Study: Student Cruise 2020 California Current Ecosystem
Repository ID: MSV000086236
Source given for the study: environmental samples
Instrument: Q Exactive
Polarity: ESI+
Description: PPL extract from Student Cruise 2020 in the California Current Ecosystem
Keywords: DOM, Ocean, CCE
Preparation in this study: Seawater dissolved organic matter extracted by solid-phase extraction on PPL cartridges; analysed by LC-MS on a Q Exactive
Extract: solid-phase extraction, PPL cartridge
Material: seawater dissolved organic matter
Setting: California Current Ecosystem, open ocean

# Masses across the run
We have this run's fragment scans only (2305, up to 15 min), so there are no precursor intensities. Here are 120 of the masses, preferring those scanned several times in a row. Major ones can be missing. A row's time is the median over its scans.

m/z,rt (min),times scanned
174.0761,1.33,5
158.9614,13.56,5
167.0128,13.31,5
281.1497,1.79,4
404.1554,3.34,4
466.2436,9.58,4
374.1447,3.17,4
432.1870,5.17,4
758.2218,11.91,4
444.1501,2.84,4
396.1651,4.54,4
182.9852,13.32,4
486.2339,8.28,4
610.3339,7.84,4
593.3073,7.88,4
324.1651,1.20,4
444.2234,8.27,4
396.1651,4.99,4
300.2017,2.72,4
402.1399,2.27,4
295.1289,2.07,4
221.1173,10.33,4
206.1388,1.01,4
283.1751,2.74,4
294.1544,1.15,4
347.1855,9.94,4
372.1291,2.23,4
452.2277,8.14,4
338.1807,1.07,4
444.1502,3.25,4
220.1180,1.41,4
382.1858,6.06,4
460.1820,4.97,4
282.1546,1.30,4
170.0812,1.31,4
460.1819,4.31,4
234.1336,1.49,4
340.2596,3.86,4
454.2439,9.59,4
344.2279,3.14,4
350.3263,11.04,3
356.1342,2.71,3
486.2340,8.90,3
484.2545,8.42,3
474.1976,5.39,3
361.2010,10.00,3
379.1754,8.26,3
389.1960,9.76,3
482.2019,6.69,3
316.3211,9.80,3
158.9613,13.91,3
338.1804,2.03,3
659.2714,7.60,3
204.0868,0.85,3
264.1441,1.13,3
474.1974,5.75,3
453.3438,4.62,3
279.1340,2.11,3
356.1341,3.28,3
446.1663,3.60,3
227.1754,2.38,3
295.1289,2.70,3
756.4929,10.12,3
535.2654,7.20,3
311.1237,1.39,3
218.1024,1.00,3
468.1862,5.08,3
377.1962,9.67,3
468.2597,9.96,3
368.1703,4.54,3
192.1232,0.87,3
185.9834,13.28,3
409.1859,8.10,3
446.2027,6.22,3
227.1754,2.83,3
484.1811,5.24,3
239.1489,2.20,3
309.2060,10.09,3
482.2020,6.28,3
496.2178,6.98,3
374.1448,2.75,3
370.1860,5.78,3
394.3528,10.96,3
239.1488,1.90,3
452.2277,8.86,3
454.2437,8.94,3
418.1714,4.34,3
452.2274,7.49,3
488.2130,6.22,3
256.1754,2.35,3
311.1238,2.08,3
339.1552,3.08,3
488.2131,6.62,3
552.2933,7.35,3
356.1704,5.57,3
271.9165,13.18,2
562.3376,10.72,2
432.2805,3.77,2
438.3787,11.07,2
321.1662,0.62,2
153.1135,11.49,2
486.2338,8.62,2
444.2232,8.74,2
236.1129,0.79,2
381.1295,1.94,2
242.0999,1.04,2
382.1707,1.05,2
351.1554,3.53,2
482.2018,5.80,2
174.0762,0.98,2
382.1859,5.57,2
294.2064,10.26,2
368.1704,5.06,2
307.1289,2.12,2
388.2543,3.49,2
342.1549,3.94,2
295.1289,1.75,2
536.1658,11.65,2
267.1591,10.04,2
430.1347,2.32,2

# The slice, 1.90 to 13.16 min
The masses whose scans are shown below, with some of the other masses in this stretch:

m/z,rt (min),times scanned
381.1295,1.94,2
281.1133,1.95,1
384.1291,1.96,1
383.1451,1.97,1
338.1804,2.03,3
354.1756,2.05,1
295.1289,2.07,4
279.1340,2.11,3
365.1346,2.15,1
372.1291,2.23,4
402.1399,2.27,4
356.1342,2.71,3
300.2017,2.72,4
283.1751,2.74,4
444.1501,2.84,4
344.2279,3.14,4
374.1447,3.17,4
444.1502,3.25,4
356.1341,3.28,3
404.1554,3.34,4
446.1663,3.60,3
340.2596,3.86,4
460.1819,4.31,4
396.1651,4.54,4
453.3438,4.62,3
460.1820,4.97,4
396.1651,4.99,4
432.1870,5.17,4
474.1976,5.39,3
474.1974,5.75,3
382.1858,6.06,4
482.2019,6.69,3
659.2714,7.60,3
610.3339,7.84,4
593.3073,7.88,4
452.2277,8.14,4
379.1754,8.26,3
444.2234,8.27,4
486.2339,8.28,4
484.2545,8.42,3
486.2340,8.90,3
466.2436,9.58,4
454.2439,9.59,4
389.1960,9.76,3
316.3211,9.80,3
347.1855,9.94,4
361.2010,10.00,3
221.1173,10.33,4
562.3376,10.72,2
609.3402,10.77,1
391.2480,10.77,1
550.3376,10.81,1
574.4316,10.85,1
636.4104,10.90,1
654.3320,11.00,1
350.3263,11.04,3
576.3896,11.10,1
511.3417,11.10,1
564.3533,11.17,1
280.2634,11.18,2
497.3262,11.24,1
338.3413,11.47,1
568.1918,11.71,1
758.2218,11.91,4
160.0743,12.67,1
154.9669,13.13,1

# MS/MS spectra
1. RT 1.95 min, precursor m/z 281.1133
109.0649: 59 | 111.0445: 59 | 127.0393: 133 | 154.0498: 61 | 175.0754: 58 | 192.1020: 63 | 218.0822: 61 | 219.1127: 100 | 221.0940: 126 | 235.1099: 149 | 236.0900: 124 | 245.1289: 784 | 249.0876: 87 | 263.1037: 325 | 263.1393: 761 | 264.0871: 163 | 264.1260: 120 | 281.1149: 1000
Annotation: Losses from the precursor: NH3 to 264.0871, H2O to 263.1037, CH2O2 to 235.1099, C2H4O2 to 221.0940. Best ion formula, uncertain: C13H17N2O5+. The call may need more than this one scan.

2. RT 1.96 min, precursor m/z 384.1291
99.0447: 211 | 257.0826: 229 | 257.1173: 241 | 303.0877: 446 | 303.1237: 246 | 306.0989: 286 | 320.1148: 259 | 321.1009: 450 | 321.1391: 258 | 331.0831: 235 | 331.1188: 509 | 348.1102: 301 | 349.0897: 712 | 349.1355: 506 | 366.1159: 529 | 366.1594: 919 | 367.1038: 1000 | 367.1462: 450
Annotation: Losses from the precursor: NH3 to 367.1038, 2 H2O to 348.1102, CH2O2 + H2O to 320.1148. Best ion formula, uncertain: C17H22NO9+. Estimated probability 0.85.

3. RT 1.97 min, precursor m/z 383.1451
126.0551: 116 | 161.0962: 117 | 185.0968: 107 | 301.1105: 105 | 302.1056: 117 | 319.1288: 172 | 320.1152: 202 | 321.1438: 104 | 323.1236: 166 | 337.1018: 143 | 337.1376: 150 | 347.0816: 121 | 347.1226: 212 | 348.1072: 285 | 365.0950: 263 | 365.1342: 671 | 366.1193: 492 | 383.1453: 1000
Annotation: Losses from the precursor: NH3 to 366.1193. Best ion formula, uncertain: C17H23N2O8+.

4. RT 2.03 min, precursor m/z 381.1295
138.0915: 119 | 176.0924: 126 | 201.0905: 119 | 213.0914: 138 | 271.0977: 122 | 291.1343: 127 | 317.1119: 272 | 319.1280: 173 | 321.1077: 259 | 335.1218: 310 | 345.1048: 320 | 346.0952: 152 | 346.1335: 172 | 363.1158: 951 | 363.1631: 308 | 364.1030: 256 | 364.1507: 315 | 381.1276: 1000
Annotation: Low-mass fragments fit 138.0915 C8H12NO+.

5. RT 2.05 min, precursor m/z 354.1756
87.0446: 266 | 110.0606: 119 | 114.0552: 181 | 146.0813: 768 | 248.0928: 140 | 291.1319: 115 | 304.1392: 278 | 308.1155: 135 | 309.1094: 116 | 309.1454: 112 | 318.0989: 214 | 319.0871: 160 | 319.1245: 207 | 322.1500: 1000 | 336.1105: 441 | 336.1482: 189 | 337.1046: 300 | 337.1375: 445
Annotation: Losses from the precursor: CH4O to 322.1500. C14H28NO9+; most likely C14H27NO9 as [M+H]+. No structure assigned.

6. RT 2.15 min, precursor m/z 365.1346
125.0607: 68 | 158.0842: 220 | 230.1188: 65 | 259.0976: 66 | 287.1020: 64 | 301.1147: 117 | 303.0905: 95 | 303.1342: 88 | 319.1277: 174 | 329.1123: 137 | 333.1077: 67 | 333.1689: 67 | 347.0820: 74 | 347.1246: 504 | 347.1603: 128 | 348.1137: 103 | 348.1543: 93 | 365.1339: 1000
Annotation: Losses from the precursor: H2O to 347.1246. Best ion formula, uncertain: C17H21N2O7+. Estimated probability 0.57.

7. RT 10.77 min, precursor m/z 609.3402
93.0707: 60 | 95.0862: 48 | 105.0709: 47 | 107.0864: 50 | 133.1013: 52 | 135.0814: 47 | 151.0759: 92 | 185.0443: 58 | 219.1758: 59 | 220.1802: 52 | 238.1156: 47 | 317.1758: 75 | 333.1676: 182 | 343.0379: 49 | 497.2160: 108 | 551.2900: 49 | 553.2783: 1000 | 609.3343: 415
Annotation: Best ion formula, uncertain: C34H50NaO8+. Estimated probability 0.62.

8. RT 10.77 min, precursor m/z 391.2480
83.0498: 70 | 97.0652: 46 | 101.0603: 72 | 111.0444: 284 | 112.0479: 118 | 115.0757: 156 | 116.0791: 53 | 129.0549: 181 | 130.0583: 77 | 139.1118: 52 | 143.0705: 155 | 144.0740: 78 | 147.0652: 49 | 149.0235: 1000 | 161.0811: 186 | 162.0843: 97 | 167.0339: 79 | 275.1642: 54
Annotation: C23H35O5+; most likely C23H34O5 as [M+H]+. No structure assigned. Estimated probability 0.83.

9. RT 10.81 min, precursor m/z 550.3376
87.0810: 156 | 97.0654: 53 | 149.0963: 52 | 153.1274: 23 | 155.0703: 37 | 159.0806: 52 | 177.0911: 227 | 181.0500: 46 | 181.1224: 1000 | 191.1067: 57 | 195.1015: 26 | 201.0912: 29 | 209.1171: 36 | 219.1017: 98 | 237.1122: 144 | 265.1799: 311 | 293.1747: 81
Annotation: C30H48NO8+; most likely C30H44O8 as [M+NH4]+. No structure assigned. Estimated probability 0.87.

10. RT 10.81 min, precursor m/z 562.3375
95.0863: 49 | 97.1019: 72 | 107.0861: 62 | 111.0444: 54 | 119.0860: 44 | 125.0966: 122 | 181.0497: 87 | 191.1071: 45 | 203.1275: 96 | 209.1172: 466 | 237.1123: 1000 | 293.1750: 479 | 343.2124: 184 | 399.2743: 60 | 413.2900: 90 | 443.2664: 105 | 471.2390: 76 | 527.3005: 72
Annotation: C31H48NO8+; most likely C31H44O8 as [M+NH4]+. No structure assigned. Estimated probability 0.81.

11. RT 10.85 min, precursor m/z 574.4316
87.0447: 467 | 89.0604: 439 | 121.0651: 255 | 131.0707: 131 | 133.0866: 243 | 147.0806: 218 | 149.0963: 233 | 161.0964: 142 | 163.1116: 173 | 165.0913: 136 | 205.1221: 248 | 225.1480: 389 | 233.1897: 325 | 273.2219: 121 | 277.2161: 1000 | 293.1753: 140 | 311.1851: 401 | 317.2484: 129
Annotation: C31H60NO8+; most likely C31H56O8 as [M+NH4]+. No structure assigned. Estimated probability 0.97.

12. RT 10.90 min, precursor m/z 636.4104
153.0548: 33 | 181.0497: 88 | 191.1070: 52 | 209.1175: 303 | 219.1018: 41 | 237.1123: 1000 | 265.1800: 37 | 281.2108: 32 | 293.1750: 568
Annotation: Best ion formula, uncertain: C35H58NO9+. Estimated probability 0.62.

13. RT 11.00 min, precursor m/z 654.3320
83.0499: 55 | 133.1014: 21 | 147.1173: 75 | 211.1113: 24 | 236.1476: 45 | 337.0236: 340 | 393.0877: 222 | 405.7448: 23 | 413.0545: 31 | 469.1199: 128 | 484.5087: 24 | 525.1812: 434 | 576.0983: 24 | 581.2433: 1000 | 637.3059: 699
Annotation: Tentatively CC(C)(C)c1ccc(OP2(=O)OCC3(CO2)COP(=O)(Oc2ccc(C(C)(C)C)cc2C(C)(C)C)OC3)c(C(C)(C)C)c1 (C33H50O8P2, [M+NH4]+). Estimated probability 0.66.
Possible structures for C33H50O8P2 [M+NH4]+ (probability):
  CC(C)(C)c1ccc(OP2(=O)OCC3(CO2)COP(=O)(Oc2ccc(C(C)(C)C)cc2C(C)(C)C)OC3)c(C(C)(C)C)c1, p=66%
  other, p=34%

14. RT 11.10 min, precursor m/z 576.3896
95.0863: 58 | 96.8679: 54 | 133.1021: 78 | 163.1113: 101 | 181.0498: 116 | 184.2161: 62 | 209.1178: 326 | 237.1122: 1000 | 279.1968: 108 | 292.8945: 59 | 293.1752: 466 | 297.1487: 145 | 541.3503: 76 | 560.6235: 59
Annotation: C33H54NO7+; most likely C33H50O7 as [M+NH4]+. No structure assigned. Estimated probability 0.78.

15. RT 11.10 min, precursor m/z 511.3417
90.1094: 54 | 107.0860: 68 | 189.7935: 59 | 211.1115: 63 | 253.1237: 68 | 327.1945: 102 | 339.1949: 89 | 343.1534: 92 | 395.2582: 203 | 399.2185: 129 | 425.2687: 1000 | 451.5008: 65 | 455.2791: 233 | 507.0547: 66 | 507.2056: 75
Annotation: Composition C32H47O5+; not identified further.

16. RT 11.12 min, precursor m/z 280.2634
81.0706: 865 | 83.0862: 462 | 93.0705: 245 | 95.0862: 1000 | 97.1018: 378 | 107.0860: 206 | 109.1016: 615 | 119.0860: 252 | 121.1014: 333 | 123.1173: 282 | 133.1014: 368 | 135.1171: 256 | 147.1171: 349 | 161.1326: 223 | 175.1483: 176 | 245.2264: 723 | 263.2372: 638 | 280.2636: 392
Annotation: Losses from the precursor: NH3 to 263.2372, H2O + NH3 to 245.2264. Likely the lipid FA 18:2 amide (C18H33NO, [M+H]+). Estimated probability 0.79.

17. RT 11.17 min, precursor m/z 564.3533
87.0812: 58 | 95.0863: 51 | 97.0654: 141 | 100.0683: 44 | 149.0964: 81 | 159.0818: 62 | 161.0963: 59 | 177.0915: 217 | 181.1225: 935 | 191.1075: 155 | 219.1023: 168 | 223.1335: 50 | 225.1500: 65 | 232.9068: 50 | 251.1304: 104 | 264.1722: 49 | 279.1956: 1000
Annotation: C31H50NO8+; most likely C31H46O8 as [M+NH4]+. No structure assigned. Estimated probability 0.71.

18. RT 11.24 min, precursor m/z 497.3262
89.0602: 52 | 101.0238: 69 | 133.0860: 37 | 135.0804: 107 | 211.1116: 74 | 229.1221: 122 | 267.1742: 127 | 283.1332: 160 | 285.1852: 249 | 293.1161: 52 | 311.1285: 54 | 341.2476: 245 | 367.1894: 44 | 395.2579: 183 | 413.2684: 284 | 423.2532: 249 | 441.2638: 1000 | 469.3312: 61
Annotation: Low-mass fragments fit 101.0238 C4H5O3+, 89.0602 C4H9O2+.

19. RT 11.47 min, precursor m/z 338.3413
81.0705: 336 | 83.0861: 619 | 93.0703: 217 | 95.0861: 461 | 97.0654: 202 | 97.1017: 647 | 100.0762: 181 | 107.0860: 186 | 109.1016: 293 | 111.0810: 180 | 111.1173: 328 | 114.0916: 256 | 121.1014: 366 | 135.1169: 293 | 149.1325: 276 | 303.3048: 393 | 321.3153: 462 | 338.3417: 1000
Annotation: Losses from the precursor: NH3 to 321.3153, H2O + NH3 to 303.3048. C22H44NO+; most likely C22H43NO as [M+H]+. No structure assigned. Estimated probability 0.98. Class: Fatty Acyls.

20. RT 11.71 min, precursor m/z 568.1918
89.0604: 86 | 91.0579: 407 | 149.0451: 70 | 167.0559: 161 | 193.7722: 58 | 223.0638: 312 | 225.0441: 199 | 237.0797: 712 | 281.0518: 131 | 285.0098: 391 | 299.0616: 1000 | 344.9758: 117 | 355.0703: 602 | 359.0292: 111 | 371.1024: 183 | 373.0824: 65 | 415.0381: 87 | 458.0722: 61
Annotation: Low-mass fragments fit 149.0451 C5H9O5+, 89.0604 C4H9O2+.

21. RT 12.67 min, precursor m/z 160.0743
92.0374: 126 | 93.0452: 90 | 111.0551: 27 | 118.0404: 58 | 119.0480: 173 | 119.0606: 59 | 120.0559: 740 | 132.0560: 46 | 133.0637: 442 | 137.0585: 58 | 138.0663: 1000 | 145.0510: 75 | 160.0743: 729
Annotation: Losses from the precursor: HCN to 133.0637. Low-mass fragments fit 120.0559 C6H6N3+, 119.0606 C7H7N2+, 118.0404 C6H4N3+, 93.0452 C5H5N2+.

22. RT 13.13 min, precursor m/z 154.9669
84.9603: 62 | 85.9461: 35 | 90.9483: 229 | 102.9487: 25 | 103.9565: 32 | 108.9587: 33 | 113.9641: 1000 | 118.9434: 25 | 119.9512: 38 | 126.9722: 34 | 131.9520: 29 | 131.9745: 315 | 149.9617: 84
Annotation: Reads as inorganic or metal-containing ion. Estimated probability 0.80.

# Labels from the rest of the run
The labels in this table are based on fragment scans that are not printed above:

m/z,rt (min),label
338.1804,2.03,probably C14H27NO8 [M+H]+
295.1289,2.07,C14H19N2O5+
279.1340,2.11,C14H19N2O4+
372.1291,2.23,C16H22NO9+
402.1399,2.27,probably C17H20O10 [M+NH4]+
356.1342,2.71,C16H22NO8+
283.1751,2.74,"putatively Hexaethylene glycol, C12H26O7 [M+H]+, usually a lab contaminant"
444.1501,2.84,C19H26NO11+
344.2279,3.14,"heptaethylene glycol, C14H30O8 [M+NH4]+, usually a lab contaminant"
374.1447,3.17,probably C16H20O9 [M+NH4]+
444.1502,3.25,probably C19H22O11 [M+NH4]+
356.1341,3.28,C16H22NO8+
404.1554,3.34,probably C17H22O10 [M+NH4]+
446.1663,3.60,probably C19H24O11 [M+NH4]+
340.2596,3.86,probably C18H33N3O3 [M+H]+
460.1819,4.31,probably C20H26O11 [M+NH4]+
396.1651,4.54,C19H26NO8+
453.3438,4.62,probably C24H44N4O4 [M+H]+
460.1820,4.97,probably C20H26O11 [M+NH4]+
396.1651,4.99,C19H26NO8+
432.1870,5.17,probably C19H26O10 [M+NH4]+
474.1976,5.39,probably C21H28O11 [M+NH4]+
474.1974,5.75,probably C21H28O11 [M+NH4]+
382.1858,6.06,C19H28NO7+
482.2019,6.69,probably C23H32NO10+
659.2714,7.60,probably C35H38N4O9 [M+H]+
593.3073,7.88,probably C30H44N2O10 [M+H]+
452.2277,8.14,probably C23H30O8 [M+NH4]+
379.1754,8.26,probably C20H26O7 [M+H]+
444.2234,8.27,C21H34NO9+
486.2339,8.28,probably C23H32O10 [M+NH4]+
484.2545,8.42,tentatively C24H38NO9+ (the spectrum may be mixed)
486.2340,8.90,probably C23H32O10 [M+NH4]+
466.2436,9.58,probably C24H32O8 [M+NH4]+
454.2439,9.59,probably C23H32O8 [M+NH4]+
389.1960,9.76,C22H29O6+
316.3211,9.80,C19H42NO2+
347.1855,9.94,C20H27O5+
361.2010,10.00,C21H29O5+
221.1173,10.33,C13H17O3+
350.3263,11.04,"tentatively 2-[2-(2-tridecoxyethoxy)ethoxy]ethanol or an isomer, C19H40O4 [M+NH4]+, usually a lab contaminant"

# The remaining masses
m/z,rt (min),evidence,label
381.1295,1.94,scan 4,unassigned
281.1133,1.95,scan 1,tentatively C13H17N2O5+
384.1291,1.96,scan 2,tentatively C17H22NO9+
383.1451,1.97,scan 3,tentatively C17H23N2O8+
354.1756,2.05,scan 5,probably C14H27NO9 [M+H]+
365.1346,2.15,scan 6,tentatively C17H21N2O7+
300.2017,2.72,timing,"probably [M+NH4]+ of the molecule that gives 283.1751 (putatively Hexaethylene glycol), usually a lab contaminant"
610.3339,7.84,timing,probably [M+NH4]+ of the molecule that gives 593.3073 (C30H44N2O10)
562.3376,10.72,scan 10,probably C31H44O8 [M+NH4]+
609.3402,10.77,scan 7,tentatively C34H50NaO8+
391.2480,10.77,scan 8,probably C23H34O5 [M+H]+
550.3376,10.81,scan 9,probably C30H44O8 [M+NH4]+
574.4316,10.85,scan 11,probably C31H56O8 [M+NH4]+
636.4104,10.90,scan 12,tentatively C35H58NO9+
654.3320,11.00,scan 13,"tentatively CC(C)(C)c1ccc(OP2(=O)OCC3(CO2)COP(=O)(Oc2ccc(C(C)(C)C)cc2C(C)(C)C)OC3)c(C(C)(C)C)c1, C33H50O8P2 [M+NH4]+, usually a lab contaminant"
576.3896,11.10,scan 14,probably C33H50O7 [M+NH4]+
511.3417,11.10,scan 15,probably C32H47O5+
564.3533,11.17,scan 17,probably C31H46O8 [M+NH4]+
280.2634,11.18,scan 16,"likely FA 18:2 amide, C18H33NO [M+H]+"
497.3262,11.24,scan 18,unassigned
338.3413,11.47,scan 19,probably C22H43NO [M+H]+
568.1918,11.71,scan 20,unassigned
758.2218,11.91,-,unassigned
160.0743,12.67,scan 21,unassigned
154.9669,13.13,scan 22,probably an inorganic or metal-containing ion

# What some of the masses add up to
- At 2.74 min, 2 masses probably come from one molecule, putatively Hexaethylene glycol (C12H26O7), usually a lab contaminant: 283.1751 [M+H]+ and 300.2017 [M+NH4]+.
- At 7.88 min, 2 masses probably come from one molecule, C30H44N2O10: 593.3073 [M+H]+ and 610.3339 [M+NH4]+.